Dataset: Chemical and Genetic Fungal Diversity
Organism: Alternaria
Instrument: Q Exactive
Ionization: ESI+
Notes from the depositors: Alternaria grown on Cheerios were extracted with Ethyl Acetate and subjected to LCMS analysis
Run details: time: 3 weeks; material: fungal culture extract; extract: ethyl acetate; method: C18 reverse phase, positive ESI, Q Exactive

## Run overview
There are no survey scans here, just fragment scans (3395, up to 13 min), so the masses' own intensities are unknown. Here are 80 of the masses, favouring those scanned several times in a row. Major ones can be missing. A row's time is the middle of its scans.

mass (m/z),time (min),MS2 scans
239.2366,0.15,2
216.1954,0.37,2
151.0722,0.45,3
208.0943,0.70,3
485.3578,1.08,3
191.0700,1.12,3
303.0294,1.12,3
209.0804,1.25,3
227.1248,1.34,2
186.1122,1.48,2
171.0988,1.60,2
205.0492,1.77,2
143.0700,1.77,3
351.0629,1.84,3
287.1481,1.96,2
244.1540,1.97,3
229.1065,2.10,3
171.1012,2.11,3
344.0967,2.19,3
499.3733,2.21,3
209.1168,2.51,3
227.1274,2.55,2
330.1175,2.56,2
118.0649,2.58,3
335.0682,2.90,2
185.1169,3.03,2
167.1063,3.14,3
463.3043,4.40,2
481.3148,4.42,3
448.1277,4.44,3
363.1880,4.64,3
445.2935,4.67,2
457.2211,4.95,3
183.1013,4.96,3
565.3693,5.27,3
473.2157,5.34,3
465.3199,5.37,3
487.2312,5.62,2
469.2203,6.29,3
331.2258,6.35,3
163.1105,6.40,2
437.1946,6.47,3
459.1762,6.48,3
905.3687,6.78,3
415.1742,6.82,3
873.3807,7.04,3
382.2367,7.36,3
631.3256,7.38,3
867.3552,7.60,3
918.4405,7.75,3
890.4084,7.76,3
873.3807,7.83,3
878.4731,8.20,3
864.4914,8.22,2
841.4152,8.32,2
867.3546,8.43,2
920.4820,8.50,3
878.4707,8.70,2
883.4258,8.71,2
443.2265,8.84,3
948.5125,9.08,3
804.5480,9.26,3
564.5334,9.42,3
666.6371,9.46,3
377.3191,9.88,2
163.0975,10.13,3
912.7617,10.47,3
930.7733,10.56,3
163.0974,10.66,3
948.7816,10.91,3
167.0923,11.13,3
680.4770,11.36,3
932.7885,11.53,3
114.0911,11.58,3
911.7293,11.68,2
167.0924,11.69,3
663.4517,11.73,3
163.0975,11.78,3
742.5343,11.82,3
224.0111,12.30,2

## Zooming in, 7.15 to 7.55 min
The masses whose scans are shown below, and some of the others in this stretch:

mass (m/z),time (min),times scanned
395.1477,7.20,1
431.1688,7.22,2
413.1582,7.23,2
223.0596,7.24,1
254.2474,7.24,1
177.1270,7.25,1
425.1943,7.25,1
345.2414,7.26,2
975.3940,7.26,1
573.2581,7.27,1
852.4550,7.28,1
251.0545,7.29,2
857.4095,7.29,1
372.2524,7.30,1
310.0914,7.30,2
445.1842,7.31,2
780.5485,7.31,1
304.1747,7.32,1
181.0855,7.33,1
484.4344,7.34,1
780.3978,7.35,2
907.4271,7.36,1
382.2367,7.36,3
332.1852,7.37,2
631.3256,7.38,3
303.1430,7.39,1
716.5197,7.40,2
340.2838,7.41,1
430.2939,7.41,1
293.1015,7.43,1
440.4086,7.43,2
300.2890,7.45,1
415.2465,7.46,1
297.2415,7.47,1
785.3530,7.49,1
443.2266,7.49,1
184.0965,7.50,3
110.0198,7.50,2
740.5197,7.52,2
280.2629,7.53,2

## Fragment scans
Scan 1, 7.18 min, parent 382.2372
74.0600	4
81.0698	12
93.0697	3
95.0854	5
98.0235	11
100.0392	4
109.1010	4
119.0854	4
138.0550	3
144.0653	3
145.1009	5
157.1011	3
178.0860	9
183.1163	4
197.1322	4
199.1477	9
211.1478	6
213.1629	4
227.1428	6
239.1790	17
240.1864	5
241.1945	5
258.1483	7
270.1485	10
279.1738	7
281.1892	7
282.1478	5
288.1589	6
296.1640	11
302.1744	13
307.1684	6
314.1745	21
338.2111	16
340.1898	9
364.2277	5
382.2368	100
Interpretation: Composition C24H32NO3+; not identified further. Estimated probability 1.00.
Fragment ions: 74.0600 = C3H8NO+; 81.0698 = C6H9+; 93.0697 = C7H9+; 95.0854 = C7H11+; 98.0235 = C4H4NO2+; 100.0392 = C4H6NO2+; 109.1010 = C8H13+; 119.0854 = C9H11+; 138.0550 = C7H8NO2+; 144.0653 = C6H10NO3+; 145.1009 = C11H13+; 157.1011 = C12H13+; 178.0860 = C10H12NO2+; 183.1163 = C14H15+; 197.1322 = C15H17+; 199.1477 = C15H19+; 211.1478 = C16H19+; 213.1629 = C16H21+; 227.1428 = C16H19O+; 239.1790 = C18H23+; 240.1864 = C18H24+•; 241.1945 = C18H25+; 258.1483 = C16H20NO2+; 270.1485 = C17H20NO2+; 279.1738 = C20H23O+; 281.1892 = C20H25O+; 282.1478 = C18H20NO2+; 288.1589 = C17H22NO3+ loss of C7H10; 296.1640 = C19H22NO2+ loss of C5H10O; 302.1744 = C18H24NO3+ loss of C6H8; 307.1684 = C21H23O2+ loss of C3H9NO; 314.1745 = C19H24NO3+ loss of C5H8; 338.2111 = C22H28NO2+ loss of C2H4O; 340.1898 = C21H26NO3+ loss of C3H6; 364.2277 = C24H30NO2+ loss of H2O; 382.2368 = precursor

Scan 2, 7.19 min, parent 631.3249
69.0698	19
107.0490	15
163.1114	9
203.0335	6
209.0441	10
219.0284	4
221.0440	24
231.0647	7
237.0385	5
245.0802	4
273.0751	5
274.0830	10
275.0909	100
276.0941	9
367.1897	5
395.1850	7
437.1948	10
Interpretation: Formula candidates: C38H47O8+, score 0.56. Top candidate: [M+H]+ of C38H46O8. Under C38H47O8+: assigned product ions: 437.1948 C26H29O6+, 395.1850 C24H27O5+, 367.1897 C23H27O4+, 275.0909 C15H15O5+, 273.0751 C15H13O5+, 245.0802 C14H13O4+, 237.0385 C11H9O6+, 231.0647 C13H11O4+, 221.0440 C11H9O5+, 219.0284 C11H7O5+, 209.0441 C10H9O5+, 203.0335 C11H7O4+, 163.1114 C11H15O+, 107.0490 C7H7O+, 69.0698 C5H9+. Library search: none.

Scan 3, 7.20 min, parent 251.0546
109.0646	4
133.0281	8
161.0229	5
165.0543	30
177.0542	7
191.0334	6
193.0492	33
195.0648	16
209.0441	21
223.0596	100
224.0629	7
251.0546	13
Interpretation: Composition C12H11O6+; not identified further. Estimated probability 1.00.
Fragment ions: 133.0281 = C8H5O2+; 161.0229 = C9H5O3+ loss of C3H6O3; 165.0543 = C9H9O3+ loss of C3H2O3; 177.0542 = C10H9O3+ loss of C2H2O3; 191.0334 = C10H7O4+ loss of C2H4O2; 193.0492 = C10H9O4+ loss of C2H2O2; 195.0648 = C10H11O4+ loss of C2O2; 209.0441 = C10H9O5+ loss of C2H2O; 223.0596 = C11H11O5+ loss of CO; 251.0546 = precursor

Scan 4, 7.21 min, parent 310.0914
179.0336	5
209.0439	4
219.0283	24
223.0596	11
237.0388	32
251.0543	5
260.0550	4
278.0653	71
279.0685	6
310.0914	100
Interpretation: Precursor ion composition C14H16NO7+; no structure assigned.
Fragment ions: 179.0336 = C9H7O4+; 209.0439 = C10H9O5+; 219.0283 = C11H7O5+ loss of C3H9NO2; 223.0596 = C11H11O5+ loss of C3H5NO2; 237.0388 = C11H9O6+ loss of C3H7NO; 251.0543 = C12H11O6+ loss of C2H5NO; 260.0550 = C13H10NO5+; 278.0653 = C13H12NO6+ loss of CH4O; 310.0914 = precursor

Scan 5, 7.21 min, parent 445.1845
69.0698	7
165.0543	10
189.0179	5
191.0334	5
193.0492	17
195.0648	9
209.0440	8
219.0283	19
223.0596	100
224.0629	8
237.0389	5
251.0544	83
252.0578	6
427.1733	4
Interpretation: Composition C24H29O8+; not identified further. Estimated probability 0.96.
Fragment ions: 69.0698 = C5H9+; 165.0543 = C9H9O3+; 191.0334 = C10H7O4+; 193.0492 = C10H9O4+; 195.0648 = C10H11O4+; 209.0440 = C10H9O5+; 219.0283 = C11H7O5+; 223.0596 = C11H11O5+; 237.0389 = C11H9O6+; 251.0544 = C12H11O6+; 427.1733 = C24H27O7+ loss of H2O

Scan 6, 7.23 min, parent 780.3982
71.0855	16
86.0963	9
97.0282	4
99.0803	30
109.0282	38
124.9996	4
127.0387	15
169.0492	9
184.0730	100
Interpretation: Low-mass fragments fit 169.0492 C8H9O4+, 127.0387 C6H7O3+, 109.0282 C6H5O2+, 99.0803 C6H11O+, 86.0963 C5H12N+, 71.0855 C5H11+. Formula: undetermined. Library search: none.

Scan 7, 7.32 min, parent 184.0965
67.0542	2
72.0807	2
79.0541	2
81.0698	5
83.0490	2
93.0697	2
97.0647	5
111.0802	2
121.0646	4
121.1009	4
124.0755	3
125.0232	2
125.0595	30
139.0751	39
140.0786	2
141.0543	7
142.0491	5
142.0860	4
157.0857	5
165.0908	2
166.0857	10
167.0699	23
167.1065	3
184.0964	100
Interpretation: C9H14NO3+; most likely C9H13NO3 as [M+H]+. No structure assigned. Estimated probability 0.91.
Ranked candidates for C9H13NO3 [M+H]+: 3-Aipta, CC(=O)C1=C(O)C(C(C)C)NC1=O: 15%; none of these: 85%
Fragment ions: 67.0542 = C5H7+; 72.0807 = C4H10N+; 79.0541 = C6H7+; 81.0698 = C6H9+; 83.0490 = C5H7O+; 93.0697 = C7H9+ loss of C2H5NO3; 97.0647 = C6H9O+ loss of C3H5NO2; 111.0802 = C7H11O+ loss of C2H3NO2; 121.0646 = C8H9O+ loss of CH5NO2; 124.0755 = C7H10NO+ loss of C2H4O2; 125.0232 = C6H5O3+ loss of C3H9N; 125.0595 = C7H9O2+ loss of C2H5NO; 139.0751 = C8H11O2+ loss of CH3NO; 141.0543 = C7H9O3+ loss of C2H5N; 142.0491 = C6H8NO3+ loss of C3H6; 142.0860 = C7H12NO2+ loss of C2H2O; 157.0857 = C8H13O3+ loss of HCN; 166.0857 = C9H12NO2+ loss of H2O; 167.0699 = C9H11O3+ loss of NH3; 184.0964 = precursor

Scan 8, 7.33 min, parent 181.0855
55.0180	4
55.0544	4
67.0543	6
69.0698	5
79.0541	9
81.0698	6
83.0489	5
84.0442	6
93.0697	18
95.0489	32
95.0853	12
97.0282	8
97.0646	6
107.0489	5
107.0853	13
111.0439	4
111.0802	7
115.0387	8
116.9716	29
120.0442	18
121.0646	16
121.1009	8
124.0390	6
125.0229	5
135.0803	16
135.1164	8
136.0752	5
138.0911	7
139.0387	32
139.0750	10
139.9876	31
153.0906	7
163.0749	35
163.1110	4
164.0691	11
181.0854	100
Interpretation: Composition C10H13O3+; not identified further. Estimated probability 1.00.
Fragment ions: 55.0180 = C3H3O+; 55.0544 = C4H7+; 67.0543 = C5H7+; 69.0698 = C5H9+; 79.0541 = C6H7+; 81.0698 = C6H9+; 83.0489 = C5H7O+ loss of C5H6O2; 93.0697 = C7H9+ loss of C3H4O3; 95.0489 = C6H7O+ loss of C4H6O2; 95.0853 = C7H11+ loss of C3H2O3; 97.0282 = C5H5O2+ loss of C5H8O; 97.0646 = C6H9O+ loss of C4H4O2; 107.0489 = C7H7O+ loss of C3H6O2; 107.0853 = C8H11+ loss of C2H2O3; 111.0439 = C6H7O2+ loss of C4H6O; 111.0802 = C7H11O+ loss of C3H2O2; 115.0387 = C5H7O3+ loss of C5H6; 121.0646 = C8H9O+ loss of C2H4O2; 125.0229 = C6H5O3+ loss of C4H8; 135.0803 = C9H11O+ loss of CH2O2; 139.0387 = C7H7O3+ loss of C3H6; 139.0750 = C8H11O2+ loss of C2H2O; 153.0906 = C9H13O2+ loss of CO; 163.0749 = C10H11O2+ loss of H2O; 181.0854 = precursor

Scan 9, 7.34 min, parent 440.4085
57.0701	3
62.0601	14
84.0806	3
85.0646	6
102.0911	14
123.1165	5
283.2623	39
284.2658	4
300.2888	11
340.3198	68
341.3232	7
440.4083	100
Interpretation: C27H54NO3+; most likely C27H53NO3 as [M+H]+. No structure assigned. Estimated probability 0.98. Class: Fatty Acyls.
Ranked candidates for C27H53NO3 [M+H]+: CCCCCCCCCCCCCCCC(=O)OCCN1C(C)(C)CC(O)CC1(C)C (in silico): 20%; none of these: 80%
Fragment ions: 57.0701 = C4H9+; 62.0601 = C2H8NO+; 84.0806 = C5H10N+; 85.0646 = C5H9O+; 102.0911 = C5H12NO+; 123.1165 = C9H15+; 283.2623 = C18H35O2+; 300.2888 = C18H38NO2+; 340.3198 = C21H42NO2+; 440.4083 = precursor

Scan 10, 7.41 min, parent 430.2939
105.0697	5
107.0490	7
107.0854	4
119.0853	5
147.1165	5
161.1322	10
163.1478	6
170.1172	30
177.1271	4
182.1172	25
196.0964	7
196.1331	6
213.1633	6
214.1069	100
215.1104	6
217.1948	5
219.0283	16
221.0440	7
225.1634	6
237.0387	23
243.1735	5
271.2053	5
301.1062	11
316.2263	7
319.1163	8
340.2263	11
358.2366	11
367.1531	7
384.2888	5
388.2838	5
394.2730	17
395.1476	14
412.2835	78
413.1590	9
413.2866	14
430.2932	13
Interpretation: [M+H]+ of C26H39NO4; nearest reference CCC(C)c1c(O)c(C(=O)C2C3C(C)CC(C)CC3C=CC2C2(C)OC2C)c(O)n1C, or a close isomer.
Fragment ions: 105.0697 = C8H9+; 107.0854 = C8H11+; 119.0853 = C9H11+; 147.1165 = C11H15+; 161.1322 = C12H17+; 163.1478 = C12H19+; 170.1172 = C9H16NO2+; 182.1172 = C10H16NO2+; 196.0964 = C10H14NO3+; 196.1331 = C11H18NO2+; 213.1633 = C16H21+; 214.1069 = C10H16NO4+; 217.1948 = C16H25+; 225.1634 = C17H21+; 243.1735 = C17H23O+; 316.2263 = C20H30NO2+; 340.2263 = C22H30NO2+ loss of C4H10O2; 358.2366 = C22H32NO3+ loss of C4H8O; 384.2888 = C25H38NO2+ loss of CH2O2; 388.2838 = C24H38NO3+ loss of C2H2O; 394.2730 = C26H36NO2+ loss of 2 H2O; 412.2835 = C26H38NO3+ loss of H2O; 430.2932 = precursor

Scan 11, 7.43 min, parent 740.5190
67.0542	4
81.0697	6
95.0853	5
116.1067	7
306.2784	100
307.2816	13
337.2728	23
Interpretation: LNAPE 18:2/N-18:2, CCCCCC=CCC=CCCCCCCCC(=O)NCCOP(=O)(O)OCC(O)COC(=O)CCCCCCCC=CCC=CCCCCC or a close isomer (C41H74NO8P, [M+H]+). Estimated probability 0.95. Class: Glycerophospholipids.
Ranked candidates for C41H74NO8P [M+H]+: LNAPE 18:2/N-18:2, CCCCCC=CCC=CCCCCCCCC(=O)NCCOP(=O)(O)OCC(O)COC(=O)CCCCCCCC=CCC=CCCCCC: 36%; none of these: 64%
Fragment ions: 67.0542 = C5H7+; 81.0697 = C6H9+; 95.0853 = C7H11+; 116.1067 = C6H14NO+; 306.2784 = C20H36NO+; 337.2728 = C21H37O3+

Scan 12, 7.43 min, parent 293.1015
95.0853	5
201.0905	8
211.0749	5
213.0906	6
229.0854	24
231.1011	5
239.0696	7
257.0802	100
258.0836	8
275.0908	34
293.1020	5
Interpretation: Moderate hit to Altenuene, COc1cc(O)c2c(c1)C1=CC(O)C(O)CC1(C)OC2=O; C15H16O6 as [M+H]+. The formula is firmer than the structure. Compound class: Organoheterocyclic compounds > Benzopyrans.
Fragment ions: 201.0905 = C13H13O2+ loss of C2H4O4; 211.0749 = C14H11O2+; 213.0906 = C14H13O2+ loss of CH4O4; 229.0854 = C14H13O3+ loss of CH2O2 + H2O; 231.1011 = C14H15O3+ loss of CH2O3; 239.0696 = C15H11O3+ loss of 3 H2O; 257.0802 = C15H13O4+ loss of 2 H2O; 275.0908 = C15H15O5+ loss of H2O; 293.1020 = precursor

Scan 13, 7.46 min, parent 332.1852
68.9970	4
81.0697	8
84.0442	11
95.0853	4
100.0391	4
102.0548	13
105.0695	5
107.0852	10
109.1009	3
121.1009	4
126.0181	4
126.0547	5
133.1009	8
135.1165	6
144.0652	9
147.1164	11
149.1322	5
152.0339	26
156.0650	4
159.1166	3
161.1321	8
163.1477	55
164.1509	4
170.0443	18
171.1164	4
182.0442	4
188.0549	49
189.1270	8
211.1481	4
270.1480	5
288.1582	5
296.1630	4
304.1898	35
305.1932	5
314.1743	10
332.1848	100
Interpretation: Composition C19H26NO4+; not identified further. Estimated probability 1.00.
Fragment ions: 68.9970 = C3HO2+; 81.0697 = C6H9+; 84.0442 = C4H6NO+; 95.0853 = C7H11+; 100.0391 = C4H6NO2+; 102.0548 = C4H8NO2+; 105.0695 = C8H9+; 107.0852 = C8H11+; 109.1009 = C8H13+; 126.0181 = C5H4NO3+; 126.0547 = C6H8NO2+; 133.1009 = C10H13+; 135.1165 = C10H15+; 144.0652 = C6H10NO3+; 147.1164 = C11H15+; 149.1322 = C11H17+; 152.0339 = C7H6NO3+; 156.0650 = C7H10NO3+; 159.1166 = C12H15+; 161.1321 = C12H17+; 163.1477 = C12H19+; 170.0443 = C7H8NO4+; 171.1164 = C13H15+; 182.0442 = C8H8NO4+; 189.1270 = C13H17O+; 211.1481 = C16H19+; 270.1480 = C17H20NO2+ loss of C2H6O2; 288.1582 = C17H22NO3+ loss of C2H4O; 296.1630 = C19H22NO2+ loss of 2 H2O; 304.1898 = C18H26NO3+ loss of CO; 314.1743 = C19H24NO3+ loss of H2O; 332.1848 = precursor

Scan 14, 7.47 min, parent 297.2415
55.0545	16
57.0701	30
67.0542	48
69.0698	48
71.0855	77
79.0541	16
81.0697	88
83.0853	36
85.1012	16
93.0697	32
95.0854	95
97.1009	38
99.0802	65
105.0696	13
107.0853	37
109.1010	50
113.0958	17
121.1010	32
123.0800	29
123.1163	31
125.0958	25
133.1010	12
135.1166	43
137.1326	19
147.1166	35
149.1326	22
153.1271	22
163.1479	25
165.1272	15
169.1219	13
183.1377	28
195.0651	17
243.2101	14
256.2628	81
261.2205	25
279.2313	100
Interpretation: Composition C18H33O3+; not identified further. Estimated probability 1.00.
Fragment ions: 55.0545 = C4H7+; 57.0701 = C4H9+; 67.0542 = C5H7+; 69.0698 = C5H9+; 71.0855 = C5H11+; 79.0541 = C6H7+; 81.0697 = C6H9+; 83.0853 = C6H11+; 85.1012 = C6H13+; 93.0697 = C7H9+; 95.0854 = C7H11+; 97.1009 = C7H13+; 99.0802 = C6H11O+; 105.0696 = C8H9+; 107.0853 = C8H11+; 109.1010 = C8H13+; 113.0958 = C7H13O+; 123.0800 = C8H11O+; 123.1163 = C9H15+; 125.0958 = C8H13O+; 133.1010 = C10H13+; 135.1166 = C10H15+; 137.1326 = C10H17+; 147.1166 = C11H15+; 149.1326 = C11H17+; 153.1271 = C10H17O+; 163.1479 = C12H19+; 165.1272 = C11H17O+; 169.1219 = C10H17O2+; 183.1377 = C11H19O2+; 243.2101 = C18H27+ loss of 3 H2O; 261.2205 = C18H29O+ loss of 2 H2O; 279.2313 = C18H31O2+ loss of H2O

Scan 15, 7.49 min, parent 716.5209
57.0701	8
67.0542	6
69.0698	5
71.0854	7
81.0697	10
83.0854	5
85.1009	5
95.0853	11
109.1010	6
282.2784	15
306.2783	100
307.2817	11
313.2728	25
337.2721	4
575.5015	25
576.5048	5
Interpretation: [M+H]+ of PE 34:2, C39H74NO8P. Estimated probability 0.95.
Fragment ions: 57.0701 = C4H9+; 67.0542 = C5H7+; 69.0698 = C5H9+; 71.0854 = C5H11+; 81.0697 = C6H9+; 83.0854 = C6H11+; 85.1009 = C6H13+; 95.0853 = C7H11+; 109.1010 = C8H13+; 282.2784 = C18H36NO+; 306.2783 = C20H36NO+; 313.2728 = C19H37O3+; 337.2721 = C21H37O3+; 575.5015 = C37H67O4+

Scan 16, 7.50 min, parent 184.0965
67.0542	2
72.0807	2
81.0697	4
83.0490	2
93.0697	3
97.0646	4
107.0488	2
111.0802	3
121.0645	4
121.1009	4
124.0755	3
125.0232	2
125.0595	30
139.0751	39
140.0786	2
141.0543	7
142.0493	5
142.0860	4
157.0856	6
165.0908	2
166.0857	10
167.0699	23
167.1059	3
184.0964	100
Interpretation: C9H14NO3+; most likely C9H13NO3 as [M+H]+. No structure assigned. Estimated probability 0.91.
Ranked candidates for C9H13NO3 [M+H]+: 3-Aipta, CC(=O)C1=C(O)C(C(C)C)NC1=O: 15%; none of these: 85%
Fragment ions: 67.0542 = C5H7+; 72.0807 = C4H10N+; 81.0697 = C6H9+; 83.0490 = C5H7O+; 93.0697 = C7H9+ loss of C2H5NO3; 97.0646 = C6H9O+ loss of C3H5NO2; 107.0488 = C7H7O+ loss of C2H7NO2; 111.0802 = C7H11O+ loss of C2H3NO2; 121.0645 = C8H9O+ loss of CH5NO2; 124.0755 = C7H10NO+ loss of C2H4O2; 125.0232 = C6H5O3+ loss of C3H9N; 125.0595 = C7H9O2+ loss of C2H5NO; 139.0751 = C8H11O2+ loss of CH3NO; 141.0543 = C7H9O3+ loss of C2H5N; 142.0493 = C6H8NO3+ loss of C3H6; 142.0860 = C7H12NO2+ loss of C2H2O; 157.0856 = C8H13O3+ loss of HCN; 166.0857 = C9H12NO2+ loss of H2O; 167.0699 = C9H11O3+ loss of NH3; 184.0964 = precursor

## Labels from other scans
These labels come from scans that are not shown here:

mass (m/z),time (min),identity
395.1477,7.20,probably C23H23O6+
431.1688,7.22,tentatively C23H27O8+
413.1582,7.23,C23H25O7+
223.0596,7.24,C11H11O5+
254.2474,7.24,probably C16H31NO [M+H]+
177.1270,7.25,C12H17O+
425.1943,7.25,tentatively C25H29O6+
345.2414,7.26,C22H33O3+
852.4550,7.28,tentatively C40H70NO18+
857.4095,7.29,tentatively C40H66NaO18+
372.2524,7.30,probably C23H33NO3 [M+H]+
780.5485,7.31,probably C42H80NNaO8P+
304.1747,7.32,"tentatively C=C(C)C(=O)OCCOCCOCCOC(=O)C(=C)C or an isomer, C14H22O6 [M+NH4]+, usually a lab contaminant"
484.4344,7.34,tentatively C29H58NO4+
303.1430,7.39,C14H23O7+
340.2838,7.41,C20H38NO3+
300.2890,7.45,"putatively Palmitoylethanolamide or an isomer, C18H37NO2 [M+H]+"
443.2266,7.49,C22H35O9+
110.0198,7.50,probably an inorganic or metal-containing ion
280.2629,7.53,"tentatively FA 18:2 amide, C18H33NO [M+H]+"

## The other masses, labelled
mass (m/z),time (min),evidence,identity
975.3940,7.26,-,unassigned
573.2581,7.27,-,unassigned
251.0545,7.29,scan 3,C12H11O6+
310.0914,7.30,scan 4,C14H16NO7+
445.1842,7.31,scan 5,C24H29O8+
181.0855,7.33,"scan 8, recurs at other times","C10H13O3+ (perhaps background, or a peak's tail)"
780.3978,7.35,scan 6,unassigned
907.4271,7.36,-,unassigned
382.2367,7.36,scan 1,C24H32NO3+
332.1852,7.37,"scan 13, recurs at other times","C19H26NO4+ (perhaps background, or a peak's tail)"
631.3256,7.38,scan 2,unassigned
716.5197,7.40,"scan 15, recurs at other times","PE 34:2, C39H74NO8P [M+H]+ (perhaps background, or a peak's tail)"
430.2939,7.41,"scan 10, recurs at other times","tentatively CCC(C)c1c(O)c(C(=O)C2C3C(C)CC(C)CC3C=CC2C2(C)OC2C)c(O)n1C or an isomer, C26H39NO4 [M+H]+ (perhaps background, or a peak's tail)"
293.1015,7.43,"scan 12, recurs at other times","tentatively Altenuene or an isomer, C15H16O6 [M+H]+ (perhaps background, or a peak's tail)"
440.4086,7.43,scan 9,probably C27H53NO3 [M+H]+
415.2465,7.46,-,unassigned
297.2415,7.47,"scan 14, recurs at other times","C18H33O3+ (perhaps background, or a peak's tail)"
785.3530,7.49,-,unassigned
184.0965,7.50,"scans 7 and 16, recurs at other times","probably C9H13NO3 [M+H]+ (perhaps background, or a peak's tail)"
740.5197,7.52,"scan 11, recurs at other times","LNAPE 18:2/N-18:2 or an isomer, C41H74NO8P [M+H]+ (perhaps background, or a peak's tail)"